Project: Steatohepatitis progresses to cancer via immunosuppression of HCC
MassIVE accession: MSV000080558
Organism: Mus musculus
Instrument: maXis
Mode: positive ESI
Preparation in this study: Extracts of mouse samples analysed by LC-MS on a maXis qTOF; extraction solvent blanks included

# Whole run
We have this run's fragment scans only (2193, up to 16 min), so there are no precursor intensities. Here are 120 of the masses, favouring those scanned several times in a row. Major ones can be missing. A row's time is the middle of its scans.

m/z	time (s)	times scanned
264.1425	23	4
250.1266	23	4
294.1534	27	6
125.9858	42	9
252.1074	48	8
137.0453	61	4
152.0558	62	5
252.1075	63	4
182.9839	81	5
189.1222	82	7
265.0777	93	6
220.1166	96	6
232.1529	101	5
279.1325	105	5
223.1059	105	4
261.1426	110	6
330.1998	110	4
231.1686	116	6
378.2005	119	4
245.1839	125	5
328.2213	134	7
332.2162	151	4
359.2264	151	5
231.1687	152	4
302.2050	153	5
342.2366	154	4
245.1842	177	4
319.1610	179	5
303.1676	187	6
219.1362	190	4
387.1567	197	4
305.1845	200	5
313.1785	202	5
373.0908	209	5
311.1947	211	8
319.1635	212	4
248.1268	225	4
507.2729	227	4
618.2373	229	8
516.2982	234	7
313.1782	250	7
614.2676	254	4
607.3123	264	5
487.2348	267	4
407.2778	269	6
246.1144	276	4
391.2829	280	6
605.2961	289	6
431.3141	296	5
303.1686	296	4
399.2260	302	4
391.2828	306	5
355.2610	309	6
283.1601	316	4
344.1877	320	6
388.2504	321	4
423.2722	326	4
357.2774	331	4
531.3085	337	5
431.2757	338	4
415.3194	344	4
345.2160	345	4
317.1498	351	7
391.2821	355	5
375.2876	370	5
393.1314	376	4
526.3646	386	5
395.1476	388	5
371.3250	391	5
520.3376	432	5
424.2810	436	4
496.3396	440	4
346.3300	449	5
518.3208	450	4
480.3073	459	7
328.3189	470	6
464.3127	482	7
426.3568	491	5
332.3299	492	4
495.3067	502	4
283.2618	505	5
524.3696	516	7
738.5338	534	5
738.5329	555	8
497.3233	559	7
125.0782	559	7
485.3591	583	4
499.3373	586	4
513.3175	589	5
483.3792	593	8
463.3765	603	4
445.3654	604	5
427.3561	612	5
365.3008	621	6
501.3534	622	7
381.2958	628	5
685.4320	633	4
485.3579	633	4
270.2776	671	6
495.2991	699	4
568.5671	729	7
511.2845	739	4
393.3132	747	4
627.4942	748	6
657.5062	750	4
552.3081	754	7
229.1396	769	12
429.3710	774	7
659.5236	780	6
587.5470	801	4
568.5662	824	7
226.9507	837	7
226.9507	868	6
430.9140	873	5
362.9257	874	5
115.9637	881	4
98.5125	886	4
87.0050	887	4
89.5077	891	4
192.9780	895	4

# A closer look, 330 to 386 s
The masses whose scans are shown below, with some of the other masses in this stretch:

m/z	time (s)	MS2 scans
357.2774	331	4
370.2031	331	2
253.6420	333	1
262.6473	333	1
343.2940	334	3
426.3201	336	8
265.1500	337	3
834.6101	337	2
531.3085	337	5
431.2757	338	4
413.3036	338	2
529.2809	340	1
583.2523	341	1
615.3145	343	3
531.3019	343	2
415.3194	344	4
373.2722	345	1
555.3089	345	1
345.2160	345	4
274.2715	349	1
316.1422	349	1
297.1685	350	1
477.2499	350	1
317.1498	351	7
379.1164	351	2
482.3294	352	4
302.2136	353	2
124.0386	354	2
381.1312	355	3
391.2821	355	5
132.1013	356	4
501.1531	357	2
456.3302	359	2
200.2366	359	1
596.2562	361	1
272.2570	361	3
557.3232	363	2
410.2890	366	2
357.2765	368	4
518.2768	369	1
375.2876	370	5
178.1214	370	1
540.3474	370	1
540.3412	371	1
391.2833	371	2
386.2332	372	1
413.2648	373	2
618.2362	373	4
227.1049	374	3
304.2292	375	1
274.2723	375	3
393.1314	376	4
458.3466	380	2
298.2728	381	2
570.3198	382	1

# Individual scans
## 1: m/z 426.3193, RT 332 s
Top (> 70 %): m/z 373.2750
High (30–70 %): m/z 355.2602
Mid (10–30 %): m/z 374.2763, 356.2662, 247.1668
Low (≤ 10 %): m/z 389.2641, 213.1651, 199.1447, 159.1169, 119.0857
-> [M+NH4]+ of C24H40O5; probably cholic acid, CC(CCC(=O)O)C1CCC2C3C(O)CC4CC(O)CCC4(C)C3CC(O)C12C or a near isomer.
Peak assignments:
119.0857 C9H11+
159.1169 C12H15+
355.2602 C24H35O2+
373.2750 C24H37O3+
Candidates for C24H40O5 [M+NH4]+, with the chance of each:
0.35 cholic acid, CC(CCC(=O)O)C1CCC2C3C(O)CC4CC(O)CCC4(C)C3CC(O)C12C
0.16 Muricholic acid, CC(CCC(=O)O)C1CCC2C3C(O)C(O)C4CC(O)CCC4(C)C3CCC12C
0.05 1,3,12-Trihydroxycholan-24-oic acid, CC(CCC(=O)O)C1CCC2C3CCC4CC(O)CC(O)C4(C)C3CC(O)C12C
0.04 avicholic acid, CC(CCC(=O)O)C1C(O)CC2C3C(O)CC4CC(O)CCC4(C)C3CCC21C
0.04 6a,12a-Dihydroxylithocholic acid, CC(CCC(=O)O)C1CCC2C3CC(O)C4CC(O)CCC4(C)C3CC(O)C12C
0.36 not listed

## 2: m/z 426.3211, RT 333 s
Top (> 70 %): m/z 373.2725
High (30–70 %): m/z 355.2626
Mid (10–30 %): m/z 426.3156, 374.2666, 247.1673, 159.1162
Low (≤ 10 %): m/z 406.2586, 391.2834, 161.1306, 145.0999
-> Likely formula C24H40O5 ([M+NH4]+, ion C24H44NO5+).
Peak assignments:
145.0999 C11H13+
159.1162 C12H15+
161.1306 C12H17+
355.2626 C24H35O2+
373.2725 C24H37O3+
374.2666 C23H36NO3+
391.2834 C24H39O4+
426.3156 C24H44NO5+ (precursor)
Candidates for C24H40O5 [M+NH4]+, with the chance of each:
0.27 Muricholic acid, CC(CCC(=O)O)C1CCC2C3C(O)C(O)C4CC(O)CCC4(C)C3CCC12C
0.13 3beta,5alpha,6beta-Trihydroxycholan-24-oic Acid, CC(CCC(=O)O)C1CCC2C3CC(O)C4(O)CC(O)CCC4(C)C3CCC12C
0.09 cholic acid, CC(CCC(=O)O)C1CCC2C3C(O)CC4CC(O)CCC4(C)C3CC(O)C12C
0.09 3a,4b,7a-trihydroxy-5b-cholanoic acid, CC(CCC(=O)O)C1CCC2C3C(O)CC4C(O)C(O)CCC4(C)C3CCC12C
0.06 1,3,12-Trihydroxycholan-24-oic acid, CC(CCC(=O)O)C1CCC2C3CCC4CC(O)CC(O)C4(C)C3CC(O)C12C
0.36 not listed

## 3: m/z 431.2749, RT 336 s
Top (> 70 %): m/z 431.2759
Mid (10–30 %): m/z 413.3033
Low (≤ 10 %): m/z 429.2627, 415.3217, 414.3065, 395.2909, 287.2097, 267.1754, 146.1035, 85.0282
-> Comes out with scan 1, and together they fit one molecule, C24H40O5, as [M+NH4]+ there and [M+Na]+ here. That would make the ion C24H40NaO5+.

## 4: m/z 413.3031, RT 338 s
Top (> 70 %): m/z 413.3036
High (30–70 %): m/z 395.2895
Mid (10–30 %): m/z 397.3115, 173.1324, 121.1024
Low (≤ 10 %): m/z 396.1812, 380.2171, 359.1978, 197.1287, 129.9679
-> The ion is C27H41O3+.

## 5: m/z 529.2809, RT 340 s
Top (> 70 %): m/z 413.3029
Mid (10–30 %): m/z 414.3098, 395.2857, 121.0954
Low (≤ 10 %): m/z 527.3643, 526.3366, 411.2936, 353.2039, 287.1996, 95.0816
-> Ion formula probably C27H45O8S+.
Peak assignments:
287.1996 C19H27O2+
413.3029 C24H45O3S+

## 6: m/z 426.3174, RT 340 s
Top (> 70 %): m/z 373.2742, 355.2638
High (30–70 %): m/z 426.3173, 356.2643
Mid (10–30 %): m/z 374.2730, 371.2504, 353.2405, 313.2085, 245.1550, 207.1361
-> Tentatively cholic acid, CC(CCC(=O)O)C1CCC2C3C(O)CC4CC(O)CCC4(C)C3CC(O)C12C or a related isomer (C24H40O5, [M+NH4]+).

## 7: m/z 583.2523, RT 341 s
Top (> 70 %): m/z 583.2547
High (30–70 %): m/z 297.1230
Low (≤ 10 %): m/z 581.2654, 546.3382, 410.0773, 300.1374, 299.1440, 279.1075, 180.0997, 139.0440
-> Likely formula C33H34N4O6 ([M+H]+, ion C33H35N4O6+).
Peak assignments:
279.1075 C12H15N4O4+
297.1230 C17H17N2O3+
299.1440 C22H19O+
300.1374 C21H18NO+
410.0773 C23H12N3O5+
583.2547 C33H35N4O6+ (precursor)

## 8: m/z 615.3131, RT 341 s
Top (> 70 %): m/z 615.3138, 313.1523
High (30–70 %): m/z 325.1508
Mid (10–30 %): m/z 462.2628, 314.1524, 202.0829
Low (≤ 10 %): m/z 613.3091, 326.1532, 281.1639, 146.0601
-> Ion formula probably C33H44N4NaO6+.
Peak assignments:
146.0601 C9H8NO+
281.1639 C18H21N2O+
Candidates for C33H44N4O6 [M+Na]+, with the chance of each:
0.47 Urobilinogen, CCC1=C(C)C(Cc2[nH]c(Cc3[nH]c(CC4NC(=O)C(C)=C4CC)c(C)c3CCC(=O)O)c(CCC(=O)O)c2C)NC1=O
0.04 CCC1=C(C)C(Cc2[nH]c(Cc3[nH]c(CC4NC(=O)C(CC)=C4C)c(C)c3CCC(=O)O)c(CCC(=O)O)c2C)NC1=O
0.49 not listed

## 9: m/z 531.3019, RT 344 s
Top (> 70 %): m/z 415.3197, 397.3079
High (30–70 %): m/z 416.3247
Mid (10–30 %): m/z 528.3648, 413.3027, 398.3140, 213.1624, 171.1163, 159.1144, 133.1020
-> The ion is C27H47O8S+. Some main peaks are unassigned, so the spectrum may be mixed.

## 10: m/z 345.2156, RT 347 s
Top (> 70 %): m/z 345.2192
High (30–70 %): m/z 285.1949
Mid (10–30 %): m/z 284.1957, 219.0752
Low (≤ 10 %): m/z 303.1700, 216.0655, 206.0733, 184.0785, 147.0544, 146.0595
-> Mass differences fit C3H6 to 303.1700, C2H4O2 to 285.1949. Formula: undetermined. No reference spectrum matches.

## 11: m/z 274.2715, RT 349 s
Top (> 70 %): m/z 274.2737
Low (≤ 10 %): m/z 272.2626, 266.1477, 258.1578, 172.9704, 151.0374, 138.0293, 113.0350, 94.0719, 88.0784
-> Ion formula probably C16H36NO2+. A better scan would help confirm this.

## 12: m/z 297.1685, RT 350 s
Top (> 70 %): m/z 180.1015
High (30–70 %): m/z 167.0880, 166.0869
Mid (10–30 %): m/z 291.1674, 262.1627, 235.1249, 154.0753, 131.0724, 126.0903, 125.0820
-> Ion formula probably C16H25O5+. The call may need more than this one scan. Some main peaks are unassigned, so the spectrum may be mixed.

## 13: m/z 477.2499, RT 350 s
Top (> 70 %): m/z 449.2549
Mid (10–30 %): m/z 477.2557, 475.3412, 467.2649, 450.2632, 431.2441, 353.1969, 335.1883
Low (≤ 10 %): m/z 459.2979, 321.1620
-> Mass differences fit CO to 449.2549, CH2O2 to 431.2441. Formula: undetermined. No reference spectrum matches.

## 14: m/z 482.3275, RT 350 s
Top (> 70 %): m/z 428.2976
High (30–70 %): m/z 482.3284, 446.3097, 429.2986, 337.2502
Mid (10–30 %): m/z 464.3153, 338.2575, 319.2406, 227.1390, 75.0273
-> Tentatively CSCCNC(=O)CCC(C)C1CCC2C3C(O)CC4CC(O)CCC4(C)C3CC(O)C12C or a related isomer (C27H47NO4S, [M+H]+).
Peak assignments:
75.0273 C3H7S+
319.2406 C24H31+
337.2502 C24H33O+
428.2976 C27H42NOS+
446.3097 C27H44NO2S+
464.3153 C27H46NO3S+
482.3284 C27H48NO4S+ (precursor)
Candidates for C27H47NO4S [M+H]+, with the chance of each:
0.41 CSCCNC(=O)CCC(C)C1CCC2C3C(O)CC4CC(O)CCC4(C)C3CC(O)C12C
0.12 CSCCNC(=O)CCC(C)C1CCC2C3C(O)C(O)C4CC(O)CCC4(C)C3CCC12C
0.47 not listed

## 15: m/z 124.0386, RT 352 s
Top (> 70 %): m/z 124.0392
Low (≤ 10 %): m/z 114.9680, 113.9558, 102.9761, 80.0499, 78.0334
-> The ion is C6H6NO2+.

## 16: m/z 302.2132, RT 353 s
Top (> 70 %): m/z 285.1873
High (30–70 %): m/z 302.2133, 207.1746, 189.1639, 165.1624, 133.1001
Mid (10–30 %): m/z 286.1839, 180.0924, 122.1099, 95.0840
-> Ion formula probably C19H28NO2+. A better scan would help confirm this.
Peak assignments:
95.0840 C7H11+
133.1001 C10H13+
165.1624 C12H21+
189.1639 C14H21+
207.1746 C14H23O+
302.2133 C19H28NO2+ (precursor)

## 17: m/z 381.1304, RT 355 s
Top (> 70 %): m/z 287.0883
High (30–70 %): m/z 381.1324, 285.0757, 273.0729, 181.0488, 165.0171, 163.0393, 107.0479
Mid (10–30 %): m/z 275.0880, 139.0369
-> Candidate ion formulas, none certain: C14H25N2O8S+, score 0.10. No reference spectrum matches.

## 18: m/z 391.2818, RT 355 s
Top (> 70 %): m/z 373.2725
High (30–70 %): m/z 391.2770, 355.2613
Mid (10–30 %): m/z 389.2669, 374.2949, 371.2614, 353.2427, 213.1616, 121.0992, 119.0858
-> Mass differences fit H2O to 373.2725, 2 H2O to 355.2613. By mass alone: 119.0858 C9H11+. Candidate ion formulas, none certain: C22H40NaO4+, score 0.09. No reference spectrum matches.

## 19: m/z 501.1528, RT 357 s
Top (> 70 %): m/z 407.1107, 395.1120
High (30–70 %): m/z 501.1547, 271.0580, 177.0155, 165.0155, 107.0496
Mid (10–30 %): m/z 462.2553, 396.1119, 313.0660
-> Ion formula probably C29H25O8+.
Peak assignments:
107.0496 C7H7O+
271.0580 C15H11O5+
395.1120 C22H19O7+
407.1107 C23H19O7+
501.1547 C29H25O8+ (precursor)

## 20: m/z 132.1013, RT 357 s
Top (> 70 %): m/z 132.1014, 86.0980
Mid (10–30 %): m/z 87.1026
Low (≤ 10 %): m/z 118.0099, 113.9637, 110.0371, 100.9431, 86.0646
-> The ion is C6H14NO2+. A better scan would help confirm this.

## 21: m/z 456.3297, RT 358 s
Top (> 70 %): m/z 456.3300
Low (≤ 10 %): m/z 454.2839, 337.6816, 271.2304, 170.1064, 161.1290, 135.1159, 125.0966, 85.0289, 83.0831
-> Ion formula probably C25H46NO6+. A better scan would help confirm this.

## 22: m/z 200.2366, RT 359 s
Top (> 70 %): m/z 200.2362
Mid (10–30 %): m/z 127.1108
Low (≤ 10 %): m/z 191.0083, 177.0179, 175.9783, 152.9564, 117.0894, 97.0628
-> Ion formula probably C13H30N+.

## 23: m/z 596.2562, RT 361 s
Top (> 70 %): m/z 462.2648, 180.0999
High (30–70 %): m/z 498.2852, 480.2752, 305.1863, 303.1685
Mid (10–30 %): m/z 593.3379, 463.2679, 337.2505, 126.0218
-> Likely formula C26H45NO10S2 ([M+H]+, ion C26H46NO10S2+).
Peak assignments:
126.0218 C2H8NO3S+
180.0999 C10H14NO2+
305.1863 C22H25O+
337.2505 C24H33O+
498.2852 C26H44NO6S+

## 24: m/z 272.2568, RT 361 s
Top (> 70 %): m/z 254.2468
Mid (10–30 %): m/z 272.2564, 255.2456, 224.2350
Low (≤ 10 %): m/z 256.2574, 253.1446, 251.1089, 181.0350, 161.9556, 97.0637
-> Likely formula C16H33NO2 ([M+H]+, ion C16H34NO2+). A better scan would help confirm this.
Peak assignments:
97.0637 C6H9O+
224.2350 C15H30N+
254.2468 C16H32NO+
272.2564 C16H34NO2+ (precursor)

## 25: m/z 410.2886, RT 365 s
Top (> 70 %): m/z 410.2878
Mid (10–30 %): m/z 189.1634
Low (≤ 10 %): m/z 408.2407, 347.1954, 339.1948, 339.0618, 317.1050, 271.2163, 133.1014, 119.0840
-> Ion formula probably C23H40NO5+.

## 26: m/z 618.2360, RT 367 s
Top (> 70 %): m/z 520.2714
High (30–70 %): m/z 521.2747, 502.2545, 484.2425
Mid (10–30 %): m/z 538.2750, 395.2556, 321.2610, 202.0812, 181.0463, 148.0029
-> Ion formula probably C26H45NNaO10S2+.
Peak assignments:
181.0463 C7H10NaO4+
202.0812 C10H13NNaO2+
520.2714 C26H43NNaO6S+
538.2750 C26H45NNaO7S+

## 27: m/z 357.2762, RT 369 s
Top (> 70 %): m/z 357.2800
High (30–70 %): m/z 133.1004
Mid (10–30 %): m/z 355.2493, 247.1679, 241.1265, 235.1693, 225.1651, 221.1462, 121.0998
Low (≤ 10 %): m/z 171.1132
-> Ion formula probably C24H37O2+.

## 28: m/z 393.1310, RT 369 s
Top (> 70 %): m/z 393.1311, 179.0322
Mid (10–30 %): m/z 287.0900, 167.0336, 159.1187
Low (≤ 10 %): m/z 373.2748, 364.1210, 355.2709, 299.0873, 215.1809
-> Ion formula probably C23H21O6+.
Peak assignments:
167.0336 C8H7O4+
179.0322 C9H7O4+
287.0900 C16H15O5+
393.1311 C23H21O6+ (precursor)
Candidates for C23H20O6 [M+H]+, with the chance of each:
0.22 COc1cc(O)c(Cc2cccc(O)c2O)c(O)c1C(=O)C=Cc1ccccc1
0.20 COc1cc(O)c(Cc2ccccc2O)c(O)c1C(=O)C=Cc1ccc(O)cc1
0.04 COc1cc(O)c(Cc2c(O)cccc2O)c(O)c1C(=O)C=Cc1ccccc1
0.54 not listed

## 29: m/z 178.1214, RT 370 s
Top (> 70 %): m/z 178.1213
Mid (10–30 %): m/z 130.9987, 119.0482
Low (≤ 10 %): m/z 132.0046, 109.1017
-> Ion formula probably C11H16NO+.

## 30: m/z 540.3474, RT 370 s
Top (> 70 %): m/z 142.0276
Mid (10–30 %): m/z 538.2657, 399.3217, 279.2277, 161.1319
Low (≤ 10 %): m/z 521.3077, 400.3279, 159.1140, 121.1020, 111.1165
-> By mass alone: 161.1319 C12H17+, 121.1020 C9H13+, 111.1165 C8H15+. Formula: undetermined. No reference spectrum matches.

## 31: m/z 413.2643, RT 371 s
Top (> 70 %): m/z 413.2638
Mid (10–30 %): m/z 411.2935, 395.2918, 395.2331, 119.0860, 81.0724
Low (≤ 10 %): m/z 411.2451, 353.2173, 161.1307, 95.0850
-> Ion formula probably C24H38NaO4+. A better scan would help confirm this.

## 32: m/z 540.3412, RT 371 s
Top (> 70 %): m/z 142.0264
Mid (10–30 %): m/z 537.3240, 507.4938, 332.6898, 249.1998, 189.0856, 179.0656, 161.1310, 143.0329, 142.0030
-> Formula: undetermined. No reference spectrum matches.

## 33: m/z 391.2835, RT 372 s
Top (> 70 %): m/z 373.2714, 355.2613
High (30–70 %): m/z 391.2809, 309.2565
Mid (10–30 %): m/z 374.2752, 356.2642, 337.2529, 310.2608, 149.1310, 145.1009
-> Formula C24H38O4, ion [M+H]+. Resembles 12-Ketolithocholic acid (C12(C)CCC(O)CC1CCC1C2CC(=O)C2(C)C(C(C)CCC(=O)O)CCC12) but not peak for peak; possibly an isomer.
Peak assignments:
145.1009 C11H13+
149.1310 C11H17+
309.2565 C23H33+
337.2529 C24H33O+
355.2613 C24H35O2+
373.2714 C24H37O3+
391.2809 C24H39O4+ (precursor)

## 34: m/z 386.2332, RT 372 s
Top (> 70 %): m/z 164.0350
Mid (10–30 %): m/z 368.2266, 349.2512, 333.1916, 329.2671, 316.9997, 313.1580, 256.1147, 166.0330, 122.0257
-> Formula: undetermined. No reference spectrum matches.

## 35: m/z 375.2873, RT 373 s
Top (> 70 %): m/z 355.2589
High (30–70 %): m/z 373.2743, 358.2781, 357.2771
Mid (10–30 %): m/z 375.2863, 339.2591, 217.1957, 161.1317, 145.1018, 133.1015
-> Ion formula probably C24H39O3+. Some main peaks are unassigned, so the spectrum may be mixed.

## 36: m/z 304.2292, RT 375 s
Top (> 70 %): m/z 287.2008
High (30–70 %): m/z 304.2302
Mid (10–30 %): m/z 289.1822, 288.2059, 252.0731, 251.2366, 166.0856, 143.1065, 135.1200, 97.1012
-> Mass differences fit NH3 to 287.2008. By mass alone: 97.1012 C7H13+. Candidate ion formulas, none certain: C16H34NO2S+, score 0.11. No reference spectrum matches.

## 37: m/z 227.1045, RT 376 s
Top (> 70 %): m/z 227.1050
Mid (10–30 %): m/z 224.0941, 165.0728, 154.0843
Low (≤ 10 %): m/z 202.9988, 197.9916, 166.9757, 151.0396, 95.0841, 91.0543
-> Ion formula probably C15H15O2+. A better scan would help confirm this.

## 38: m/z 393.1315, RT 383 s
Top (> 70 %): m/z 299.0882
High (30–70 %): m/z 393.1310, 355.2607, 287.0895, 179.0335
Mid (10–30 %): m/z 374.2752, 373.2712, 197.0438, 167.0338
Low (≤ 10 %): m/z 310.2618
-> Likely formula C23H20O6 ([M+H]+, ion C23H21O6+).
Peak assignments:
167.0338 C8H7O4+
179.0335 C9H7O4+
197.0438 C9H9O5+
287.0895 C16H15O5+
299.0882 C17H15O5+
393.1310 C23H21O6+ (precursor)
Candidates for C23H20O6 [M+H]+, with the chance of each:
0.17 COc1cc(O)c(Cc2ccccc2O)c(O)c1C(=O)C=Cc1ccc(O)cc1
0.14 methylphelligrin A, COc1cc2c(c(O)c1Cc1ccccc1O)C(=O)CC(c1ccc(O)cc1)O2
0.11 Methylphelligrin B, COc1cc(O)c2c(c1Cc1ccccc1O)OC(c1ccc(O)cc1)CC2=O
0.10 COc1cc(O)c(Cc2ccccc2O)c2c1C(=O)CC(c1ccc(O)cc1)O2 (in silico)
0.48 not listed

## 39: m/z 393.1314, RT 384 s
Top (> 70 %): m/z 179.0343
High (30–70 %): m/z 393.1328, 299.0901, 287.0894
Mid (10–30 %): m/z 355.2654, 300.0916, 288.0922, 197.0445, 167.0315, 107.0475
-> Likely formula C23H20O6 ([M+H]+, ion C23H21O6+). A better scan would help confirm this.
Peak assignments:
107.0475 C7H7O+
179.0343 C9H7O4+
197.0445 C9H9O5+
287.0894 C16H15O5+
299.0901 C17H15O5+
393.1328 C23H21O6+ (precursor)
Candidates for C23H20O6 [M+H]+, with the chance of each:
0.31 COc1cc(O)c(Cc2ccccc2O)c(O)c1C(=O)C=Cc1ccc(O)cc1
0.06 COc1cc(O)c(Cc2cccc(O)c2O)c(O)c1C(=O)C=Cc1ccccc1
0.03 Methylphelligrin B, COc1cc(O)c2c(c1Cc1ccccc1O)OC(c1ccc(O)cc1)CC2=O
0.03 COc1cc(O)c(Cc2c(O)cccc2O)c(O)c1C(=O)C=Cc1ccccc1
0.57 not listed

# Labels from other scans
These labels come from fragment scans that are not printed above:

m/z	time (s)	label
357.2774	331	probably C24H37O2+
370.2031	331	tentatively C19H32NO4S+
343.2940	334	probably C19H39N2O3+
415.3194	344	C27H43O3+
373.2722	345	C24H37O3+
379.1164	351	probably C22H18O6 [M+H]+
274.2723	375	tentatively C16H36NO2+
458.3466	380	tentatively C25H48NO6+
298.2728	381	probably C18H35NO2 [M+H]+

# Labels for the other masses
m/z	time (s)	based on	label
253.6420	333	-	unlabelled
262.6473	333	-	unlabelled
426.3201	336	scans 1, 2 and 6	likely cholic acid or an isomer, C24H40O5 [M+NH4]+
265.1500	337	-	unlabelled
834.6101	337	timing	probably [2M+NH4]+ of the molecule that gives 426.3201 (likely cholic acid or an isomer)
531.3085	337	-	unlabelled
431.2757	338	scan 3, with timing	probably [M+Na]+ of the molecule that gives 426.3201 (likely cholic acid or an isomer)
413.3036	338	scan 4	probably C27H41O3+
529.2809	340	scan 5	tentatively C27H45O8S+
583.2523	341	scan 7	probably C33H34N4O6 [M+H]+
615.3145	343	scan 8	tentatively C33H44N4NaO6+
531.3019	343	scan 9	probably C27H47O8S+ (the spectrum may be mixed)
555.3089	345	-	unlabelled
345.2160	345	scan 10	unlabelled
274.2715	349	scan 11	tentatively C16H36NO2+
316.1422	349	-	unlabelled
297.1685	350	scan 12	tentatively C16H25O5+ (the spectrum may be mixed)
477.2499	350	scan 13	unlabelled
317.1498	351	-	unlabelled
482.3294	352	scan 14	tentatively CSCCNC(=O)CCC(C)C1CCC2C3C(O)CC4CC(O)CCC4(C)C3CC(O)C12C or an isomer, C27H47NO4S [M+H]+
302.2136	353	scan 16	tentatively C19H28NO2+
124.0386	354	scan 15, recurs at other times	probably C6H6NO2+ (perhaps background, or a peak's tail)
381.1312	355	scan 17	unlabelled
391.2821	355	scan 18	unlabelled
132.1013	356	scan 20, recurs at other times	probably C6H14NO2+ (perhaps background, or a peak's tail)
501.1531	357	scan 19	tentatively C29H25O8+
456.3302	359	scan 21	tentatively C25H46NO6+
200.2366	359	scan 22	tentatively C13H30N+
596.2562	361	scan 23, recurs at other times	probably C26H45NO10S2 [M+H]+ (perhaps background, or a peak's tail)
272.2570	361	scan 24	probably C16H33NO2 [M+H]+
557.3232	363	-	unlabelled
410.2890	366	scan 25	tentatively C23H40NO5+
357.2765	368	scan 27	tentatively C24H37O2+
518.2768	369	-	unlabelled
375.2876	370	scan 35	tentatively C24H39O3+ (the spectrum may be mixed)
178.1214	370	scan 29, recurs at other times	tentatively C11H16NO+ (perhaps background, or a peak's tail)
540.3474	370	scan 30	unlabelled
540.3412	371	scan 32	unlabelled
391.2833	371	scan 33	tentatively 12-Ketolithocholic acid or an isomer, C24H38O4 [M+H]+
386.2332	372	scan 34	unlabelled
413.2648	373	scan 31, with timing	probably [M+Na]+ of the molecule that gives 391.2833 (tentatively 12-Ketolithocholic acid or an isomer)
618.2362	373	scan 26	tentatively C26H45NNaO10S2+
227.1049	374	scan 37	tentatively C15H15O2+
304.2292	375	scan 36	unlabelled
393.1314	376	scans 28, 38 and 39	probably C23H20O6 [M+H]+
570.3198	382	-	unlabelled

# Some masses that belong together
- At 336 s, 3 masses probably come from one molecule, likely cholic acid or an isomer (C24H40O5): 426.3201 [M+NH4]+, 431.2757 [M+Na]+ and 834.6101 [2M+NH4]+.
- At 371 s, 2 masses probably come from one molecule, tentatively 12-Ketolithocholic acid or an isomer (C24H38O4): 391.2833 [M+H]+ and 413.2648 [M+Na]+.